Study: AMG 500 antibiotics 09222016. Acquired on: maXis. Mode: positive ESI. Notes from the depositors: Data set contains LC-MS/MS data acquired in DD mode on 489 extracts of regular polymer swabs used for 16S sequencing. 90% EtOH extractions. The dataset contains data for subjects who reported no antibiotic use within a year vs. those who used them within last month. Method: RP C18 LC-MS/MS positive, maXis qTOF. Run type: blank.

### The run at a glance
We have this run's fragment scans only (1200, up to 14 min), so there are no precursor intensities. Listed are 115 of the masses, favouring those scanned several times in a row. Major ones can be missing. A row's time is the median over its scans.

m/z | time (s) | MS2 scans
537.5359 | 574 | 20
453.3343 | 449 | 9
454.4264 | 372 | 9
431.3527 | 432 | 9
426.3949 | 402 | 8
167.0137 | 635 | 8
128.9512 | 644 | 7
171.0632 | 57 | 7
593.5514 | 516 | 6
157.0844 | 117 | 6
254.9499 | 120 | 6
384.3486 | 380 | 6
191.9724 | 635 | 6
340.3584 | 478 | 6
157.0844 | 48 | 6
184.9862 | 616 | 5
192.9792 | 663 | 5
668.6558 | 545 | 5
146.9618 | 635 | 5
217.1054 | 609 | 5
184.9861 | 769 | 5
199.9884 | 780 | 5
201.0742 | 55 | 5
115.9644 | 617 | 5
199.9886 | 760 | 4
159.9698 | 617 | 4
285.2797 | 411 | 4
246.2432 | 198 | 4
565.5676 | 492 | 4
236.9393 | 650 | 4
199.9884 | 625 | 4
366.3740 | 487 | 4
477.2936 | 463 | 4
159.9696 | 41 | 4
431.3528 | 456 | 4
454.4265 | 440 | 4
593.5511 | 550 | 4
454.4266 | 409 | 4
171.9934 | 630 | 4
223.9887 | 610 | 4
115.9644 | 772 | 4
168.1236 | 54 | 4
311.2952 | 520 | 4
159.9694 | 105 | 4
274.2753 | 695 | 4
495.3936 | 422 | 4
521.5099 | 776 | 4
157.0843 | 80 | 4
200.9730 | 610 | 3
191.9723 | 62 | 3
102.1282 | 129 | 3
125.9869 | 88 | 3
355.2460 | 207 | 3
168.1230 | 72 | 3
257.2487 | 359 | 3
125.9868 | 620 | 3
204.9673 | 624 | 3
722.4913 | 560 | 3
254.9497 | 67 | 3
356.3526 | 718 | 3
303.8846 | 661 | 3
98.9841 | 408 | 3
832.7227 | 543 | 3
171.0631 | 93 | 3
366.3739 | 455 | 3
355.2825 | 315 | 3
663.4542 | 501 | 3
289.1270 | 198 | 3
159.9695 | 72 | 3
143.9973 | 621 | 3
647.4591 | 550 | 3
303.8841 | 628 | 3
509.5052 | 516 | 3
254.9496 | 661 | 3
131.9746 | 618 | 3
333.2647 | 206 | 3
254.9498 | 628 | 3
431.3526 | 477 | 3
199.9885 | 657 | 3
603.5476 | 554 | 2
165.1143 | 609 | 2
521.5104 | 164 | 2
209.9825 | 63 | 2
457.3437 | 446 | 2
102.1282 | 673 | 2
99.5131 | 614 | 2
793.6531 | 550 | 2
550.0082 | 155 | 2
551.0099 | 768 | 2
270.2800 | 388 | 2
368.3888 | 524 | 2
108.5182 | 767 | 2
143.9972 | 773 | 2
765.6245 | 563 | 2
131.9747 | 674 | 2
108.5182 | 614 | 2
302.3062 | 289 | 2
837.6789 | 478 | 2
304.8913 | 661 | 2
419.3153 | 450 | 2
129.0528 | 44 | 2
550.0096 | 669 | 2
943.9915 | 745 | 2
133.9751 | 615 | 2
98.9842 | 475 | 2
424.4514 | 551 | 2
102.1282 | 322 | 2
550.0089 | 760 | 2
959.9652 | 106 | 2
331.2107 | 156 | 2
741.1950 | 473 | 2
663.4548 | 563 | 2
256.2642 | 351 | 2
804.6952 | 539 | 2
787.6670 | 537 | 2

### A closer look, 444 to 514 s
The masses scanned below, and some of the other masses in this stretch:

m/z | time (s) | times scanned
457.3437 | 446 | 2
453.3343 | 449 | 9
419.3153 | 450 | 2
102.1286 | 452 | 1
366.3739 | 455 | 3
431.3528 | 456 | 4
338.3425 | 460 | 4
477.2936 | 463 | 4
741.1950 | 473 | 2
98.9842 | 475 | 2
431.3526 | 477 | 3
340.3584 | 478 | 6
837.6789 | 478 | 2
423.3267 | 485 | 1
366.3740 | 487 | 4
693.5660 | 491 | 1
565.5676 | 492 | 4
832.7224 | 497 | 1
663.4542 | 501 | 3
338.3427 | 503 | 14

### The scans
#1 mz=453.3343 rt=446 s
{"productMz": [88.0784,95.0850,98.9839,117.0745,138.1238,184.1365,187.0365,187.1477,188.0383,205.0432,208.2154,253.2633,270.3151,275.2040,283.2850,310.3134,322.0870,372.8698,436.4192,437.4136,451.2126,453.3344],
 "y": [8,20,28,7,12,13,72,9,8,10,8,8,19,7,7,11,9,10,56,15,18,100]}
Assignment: Best ion formula, uncertain: C30H45O3+. This scan alone may not settle the call. Much of the strong signal is not assigned to this ion.

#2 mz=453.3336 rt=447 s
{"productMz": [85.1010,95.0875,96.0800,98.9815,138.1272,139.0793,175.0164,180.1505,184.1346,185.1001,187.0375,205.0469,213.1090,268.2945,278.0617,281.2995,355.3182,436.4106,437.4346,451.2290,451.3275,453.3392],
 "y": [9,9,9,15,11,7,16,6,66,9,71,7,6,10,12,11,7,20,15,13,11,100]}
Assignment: Best ion formula, uncertain: C30H45O3+. This scan alone may not settle the call.

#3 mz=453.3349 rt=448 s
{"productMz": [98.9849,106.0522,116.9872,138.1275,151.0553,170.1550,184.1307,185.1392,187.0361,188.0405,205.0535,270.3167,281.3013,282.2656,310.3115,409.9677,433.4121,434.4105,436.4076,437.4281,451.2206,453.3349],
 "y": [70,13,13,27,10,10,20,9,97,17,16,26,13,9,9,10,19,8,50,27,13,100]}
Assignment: Best ion formula, uncertain: C30H45O3+. This scan alone may not settle the call. Much of the strong signal is not assigned to this ion.

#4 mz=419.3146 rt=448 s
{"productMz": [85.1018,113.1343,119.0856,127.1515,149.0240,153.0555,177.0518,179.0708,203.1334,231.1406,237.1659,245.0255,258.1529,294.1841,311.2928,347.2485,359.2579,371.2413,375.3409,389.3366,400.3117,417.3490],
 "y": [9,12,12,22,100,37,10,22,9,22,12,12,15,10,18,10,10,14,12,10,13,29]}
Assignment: C26H43O4+; most likely C26H42O4 as [M+H]+. No structure assigned. Class: Benzene and substituted derivatives.
Possible structures for C26H42O4 [M+H]+ (probability): Diisononyl phthalate, CC(C)CCCCCCOC(=O)c1ccccc1C(=O)OCCCCCCC(C)C, p=0.21 | Octyl decyl phthalate, CCCCCCCCCCOC(=O)c1ccccc1C(=O)OCCCCCCCC, p=0.04 | bis(2-ethylheptyl) benzene-1,2-dicarboxylate, CCCCCC(CC)COC(=O)c1ccccc1C(=O)OCC(CC)CCCCC, p=0.03 | something else, p=0.72
Annotated peaks: 85.1018 C6H13+ | 119.0856 C9H11+ | 149.0240 C8H5O3+ | 153.0555 C8H9O3+ | 179.0708 C10H11O3+ | 294.1841 C17H26O4+• | 311.2928 C20H39O2+ | 359.2579 C23H35O3+ loss of C3H8O

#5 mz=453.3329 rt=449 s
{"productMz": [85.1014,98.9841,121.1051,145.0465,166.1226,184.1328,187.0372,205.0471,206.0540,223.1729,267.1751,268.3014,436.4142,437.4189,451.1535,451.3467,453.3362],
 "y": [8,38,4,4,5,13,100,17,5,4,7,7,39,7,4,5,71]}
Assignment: Best ion formula, uncertain: C28H46NaO3+. This ion alone may not settle the call.
Annotated peaks: 85.1014 C6H13+ | 187.0372 C9H8NaO3+ | 453.3362 precursor

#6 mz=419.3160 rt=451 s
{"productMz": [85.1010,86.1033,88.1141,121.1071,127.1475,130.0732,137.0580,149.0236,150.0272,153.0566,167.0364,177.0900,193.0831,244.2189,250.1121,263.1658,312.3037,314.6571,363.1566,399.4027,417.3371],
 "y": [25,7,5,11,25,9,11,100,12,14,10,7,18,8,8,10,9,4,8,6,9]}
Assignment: C26H43O4+; most likely C26H42O4 as [M+H]+. No structure assigned.
Possible structures for C26H42O4 [M+H]+ (probability): Diisononyl phthalate, CC(C)CCCCCCOC(=O)c1ccccc1C(=O)OCCCCCCC(C)C, p=0.27 | Octyl decyl phthalate, CCCCCCCCCCOC(=O)c1ccccc1C(=O)OCCCCCCCC, p=0.07 | Dinonyl phthalate, CCCCCCCCCOC(=O)c1ccccc1C(=O)OCCCCCCCCC, p=0.04 | Bis(3,5,5-trimethylhexyl) phthalate, CC(CCOC(=O)c1ccccc1C(=O)OCCC(C)CC(C)(C)C)CC(C)(C)C, p=0.03 | something else, p=0.59
Annotated peaks: 85.1010 C6H13+ | 127.1475 C9H19+ | 149.0236 C8H5O3+ | 177.0900 C11H13O2+

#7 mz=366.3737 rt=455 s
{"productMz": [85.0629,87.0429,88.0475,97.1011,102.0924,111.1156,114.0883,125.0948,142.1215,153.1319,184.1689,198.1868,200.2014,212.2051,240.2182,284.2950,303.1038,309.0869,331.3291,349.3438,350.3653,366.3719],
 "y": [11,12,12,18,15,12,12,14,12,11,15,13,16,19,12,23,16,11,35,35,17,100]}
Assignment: Best ion formula, uncertain: C24H48NO+. This scan alone may not settle the call.

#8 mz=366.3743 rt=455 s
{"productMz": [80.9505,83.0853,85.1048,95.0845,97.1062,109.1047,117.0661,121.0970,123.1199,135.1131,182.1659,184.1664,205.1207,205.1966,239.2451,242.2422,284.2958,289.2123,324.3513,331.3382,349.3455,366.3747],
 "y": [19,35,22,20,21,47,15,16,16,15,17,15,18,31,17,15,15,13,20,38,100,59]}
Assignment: Tentatively the lipid FA 24:1 amide (C24H47NO, [M+H]+).

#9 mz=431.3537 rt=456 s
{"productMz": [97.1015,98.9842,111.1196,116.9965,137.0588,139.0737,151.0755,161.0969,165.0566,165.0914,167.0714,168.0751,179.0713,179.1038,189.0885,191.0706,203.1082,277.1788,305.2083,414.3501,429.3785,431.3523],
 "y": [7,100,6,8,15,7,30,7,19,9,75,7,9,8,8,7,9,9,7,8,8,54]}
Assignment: Best ion formula, uncertain: C28H47O3+. This scan alone may not settle the call.

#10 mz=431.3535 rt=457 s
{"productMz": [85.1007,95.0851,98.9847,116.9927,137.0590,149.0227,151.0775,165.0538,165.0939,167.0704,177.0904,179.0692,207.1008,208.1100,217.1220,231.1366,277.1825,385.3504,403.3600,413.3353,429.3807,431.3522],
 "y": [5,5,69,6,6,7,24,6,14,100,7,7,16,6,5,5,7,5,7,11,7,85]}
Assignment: Best ion formula, uncertain: C28H47O3+. This scan alone may not settle the call.

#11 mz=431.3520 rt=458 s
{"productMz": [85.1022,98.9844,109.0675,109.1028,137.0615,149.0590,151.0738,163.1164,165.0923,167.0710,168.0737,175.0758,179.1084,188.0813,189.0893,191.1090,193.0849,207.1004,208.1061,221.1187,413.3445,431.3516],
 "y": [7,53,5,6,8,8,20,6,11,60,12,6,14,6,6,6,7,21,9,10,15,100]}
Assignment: Best ion formula, uncertain: C28H47O3+. This scan alone may not settle the call.

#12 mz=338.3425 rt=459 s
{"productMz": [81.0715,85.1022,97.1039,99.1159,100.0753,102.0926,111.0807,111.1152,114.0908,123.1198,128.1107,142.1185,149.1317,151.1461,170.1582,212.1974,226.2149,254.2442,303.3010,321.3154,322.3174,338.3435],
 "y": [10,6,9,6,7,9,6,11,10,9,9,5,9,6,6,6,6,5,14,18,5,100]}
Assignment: C22H44NO+; most likely C22H43NO as [M+H]+. No structure assigned.

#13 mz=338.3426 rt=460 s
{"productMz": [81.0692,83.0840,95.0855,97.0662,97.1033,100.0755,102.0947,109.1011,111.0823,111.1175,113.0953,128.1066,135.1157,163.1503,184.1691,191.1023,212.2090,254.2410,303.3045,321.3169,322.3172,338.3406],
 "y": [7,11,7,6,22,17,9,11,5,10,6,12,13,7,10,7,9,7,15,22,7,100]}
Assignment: The ion is C22H44NO+.

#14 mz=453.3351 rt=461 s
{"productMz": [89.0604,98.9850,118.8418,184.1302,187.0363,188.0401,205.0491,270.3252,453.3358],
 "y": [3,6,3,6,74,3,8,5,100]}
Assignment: Best ion formula, uncertain: C28H46NaO3+. This ion alone may not settle the call.
Annotated peaks: 187.0363 C9H8NaO3+ | 453.3358 precursor

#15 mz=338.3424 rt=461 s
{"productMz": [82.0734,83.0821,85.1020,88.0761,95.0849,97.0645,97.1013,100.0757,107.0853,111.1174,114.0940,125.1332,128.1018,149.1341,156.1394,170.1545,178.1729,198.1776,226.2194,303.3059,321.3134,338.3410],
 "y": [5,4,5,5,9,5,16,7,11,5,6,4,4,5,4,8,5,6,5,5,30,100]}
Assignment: Tentatively the lipid FA 22:1 amide (C22H43NO, [M+H]+).
Annotated peaks: 85.1020 C6H13+ | 88.0761 C4H10NO+ | 95.0849 C7H11+ | 97.0645 C6H9O+ | 97.1013 C7H13+ | 100.0757 C5H10NO+ | 107.0853 C8H11+ | 111.1174 C8H15+ | 125.1332 C9H17+ | 170.1545 C10H20NO+ | 303.3059 C22H39+ loss of H2O + NH3 | 321.3134 C22H41O+ loss of NH3 | 338.3410 precursor

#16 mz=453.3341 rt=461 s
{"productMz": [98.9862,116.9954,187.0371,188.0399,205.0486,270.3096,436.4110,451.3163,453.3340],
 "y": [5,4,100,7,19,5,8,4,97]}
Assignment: Best ion formula, uncertain: C28H46NaO3+. This ion alone may not settle the call.
Annotated peaks: 187.0371 C9H8NaO3+ | 453.3340 precursor

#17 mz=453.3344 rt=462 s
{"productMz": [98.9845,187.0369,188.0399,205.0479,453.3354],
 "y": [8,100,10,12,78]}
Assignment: Best ion formula, uncertain: C28H46NaO3+.
Possible structures for C28H46O3 [M+Na]+ (probability): Cc1c(O)cc2c(c1C=O)OC(C)(CCCC(C)CCCC(C)CCCC(C)C)CC2, p=0.11 | Cc1cc(O)c(C=O)c2c1OC(C)(CCCC(C)CCCC(C)CCCC(C)C)CC2, p=0.10 | CC(=O)c1c(O)ccc2c1OC(C)(CCCC(C)CCCC(C)CCCC(C)C)CC2, p=0.06 | CC(=O)c1cc2c(cc1O)OC(C)(CCCC(C)CCCC(C)CCCC(C)C)CC2, p=0.04 | something else, p=0.69
Annotated peaks: 187.0369 C9H8NaO3+ | 453.3354 precursor

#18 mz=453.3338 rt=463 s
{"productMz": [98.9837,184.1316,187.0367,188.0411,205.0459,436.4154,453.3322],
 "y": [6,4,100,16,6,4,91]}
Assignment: Best ion formula, uncertain: C28H46NaO3+.
Possible structures for C28H46O3 [M+Na]+ (probability): Cc1c(O)cc2c(c1C=O)OC(C)(CCCC(C)CCCC(C)CCCC(C)C)CC2, p=0.11 | Cc1cc(O)c(C=O)c2c1OC(C)(CCCC(C)CCCC(C)CCCC(C)C)CC2, p=0.10 | CC(=O)c1c(O)ccc2c1OC(C)(CCCC(C)CCCC(C)CCCC(C)C)CC2, p=0.06 | CC(=O)c1cc2c(cc1O)OC(C)(CCCC(C)CCCC(C)CCCC(C)C)CC2, p=0.04 | something else, p=0.69
Annotated peaks: 187.0367 C9H8NaO3+ | 453.3322 precursor

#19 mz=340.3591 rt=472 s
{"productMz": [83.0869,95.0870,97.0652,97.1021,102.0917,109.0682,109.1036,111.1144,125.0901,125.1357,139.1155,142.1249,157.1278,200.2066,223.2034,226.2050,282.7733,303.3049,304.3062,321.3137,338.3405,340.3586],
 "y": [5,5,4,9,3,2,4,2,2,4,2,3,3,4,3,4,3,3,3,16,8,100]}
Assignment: Best ion formula, uncertain: C22H46NO+.

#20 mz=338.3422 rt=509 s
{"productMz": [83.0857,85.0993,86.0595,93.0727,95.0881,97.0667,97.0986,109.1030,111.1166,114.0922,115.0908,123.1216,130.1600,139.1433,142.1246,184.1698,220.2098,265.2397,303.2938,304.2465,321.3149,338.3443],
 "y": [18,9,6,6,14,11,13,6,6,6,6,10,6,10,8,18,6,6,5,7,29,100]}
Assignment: Neutral losses: NH3 to 321.3149. Candidate ion formulas, none certain: C22H44NO+, score 0.77. Top candidate: [M+H]+ of C22H43NO. Under C22H44NO+: assigned product ions: 321.3149 C22H41O+, 184.1698 C11H22NO+, 130.1600 C8H20N+, 114.0922 C6H12NO+, 111.1166 C8H15+, 86.0595 C4H8NO+, 83.0857 C6H11+.

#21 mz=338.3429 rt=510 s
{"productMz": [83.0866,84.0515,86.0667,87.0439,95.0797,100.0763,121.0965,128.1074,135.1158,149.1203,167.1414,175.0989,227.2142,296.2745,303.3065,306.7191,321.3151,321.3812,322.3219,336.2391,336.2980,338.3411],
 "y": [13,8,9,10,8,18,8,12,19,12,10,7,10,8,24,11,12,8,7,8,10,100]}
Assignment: Best ion formula, uncertain: C22H44NO+.

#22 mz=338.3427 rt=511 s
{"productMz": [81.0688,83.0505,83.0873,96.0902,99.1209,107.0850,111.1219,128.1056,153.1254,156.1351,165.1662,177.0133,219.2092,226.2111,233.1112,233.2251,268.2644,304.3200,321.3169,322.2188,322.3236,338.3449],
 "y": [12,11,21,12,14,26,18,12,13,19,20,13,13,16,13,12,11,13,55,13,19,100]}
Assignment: Neutral losses: NH3 to 321.3169.

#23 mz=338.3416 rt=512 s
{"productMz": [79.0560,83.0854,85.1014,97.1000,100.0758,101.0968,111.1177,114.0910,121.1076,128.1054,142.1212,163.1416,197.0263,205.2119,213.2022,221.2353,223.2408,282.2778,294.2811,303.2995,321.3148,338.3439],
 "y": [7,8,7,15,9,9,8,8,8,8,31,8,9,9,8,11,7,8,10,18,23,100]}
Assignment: The ion is C22H44NO+.

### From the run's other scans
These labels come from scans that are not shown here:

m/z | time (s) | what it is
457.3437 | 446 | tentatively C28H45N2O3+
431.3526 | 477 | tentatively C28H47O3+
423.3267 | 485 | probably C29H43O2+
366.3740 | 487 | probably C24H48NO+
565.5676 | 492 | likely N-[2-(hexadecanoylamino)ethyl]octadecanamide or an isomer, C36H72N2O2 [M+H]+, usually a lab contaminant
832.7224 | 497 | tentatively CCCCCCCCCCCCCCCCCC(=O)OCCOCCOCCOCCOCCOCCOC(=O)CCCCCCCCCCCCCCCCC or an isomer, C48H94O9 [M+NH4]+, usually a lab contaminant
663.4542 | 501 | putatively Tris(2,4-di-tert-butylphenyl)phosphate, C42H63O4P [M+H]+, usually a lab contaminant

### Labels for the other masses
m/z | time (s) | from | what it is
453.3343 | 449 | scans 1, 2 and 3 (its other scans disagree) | tentatively C30H45O3+ (the spectrum may be mixed)
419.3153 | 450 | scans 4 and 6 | probably C26H42O4 [M+H]+
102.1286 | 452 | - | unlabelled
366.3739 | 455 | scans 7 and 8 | tentatively FA 24:1 amide, C24H47NO [M+H]+, usually a lab contaminant
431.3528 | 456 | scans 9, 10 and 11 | tentatively C28H47O3+
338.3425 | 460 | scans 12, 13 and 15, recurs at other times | tentatively FA 22:1 amide, C22H43NO [M+H]+, usually a lab contaminant (perhaps background, or a peak's tail)
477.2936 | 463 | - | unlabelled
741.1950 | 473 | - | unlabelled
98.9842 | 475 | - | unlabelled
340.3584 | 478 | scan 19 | tentatively C22H46NO+
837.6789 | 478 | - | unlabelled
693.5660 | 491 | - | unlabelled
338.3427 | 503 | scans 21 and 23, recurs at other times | tentatively C22H44NO+ (perhaps background, or a peak's tail)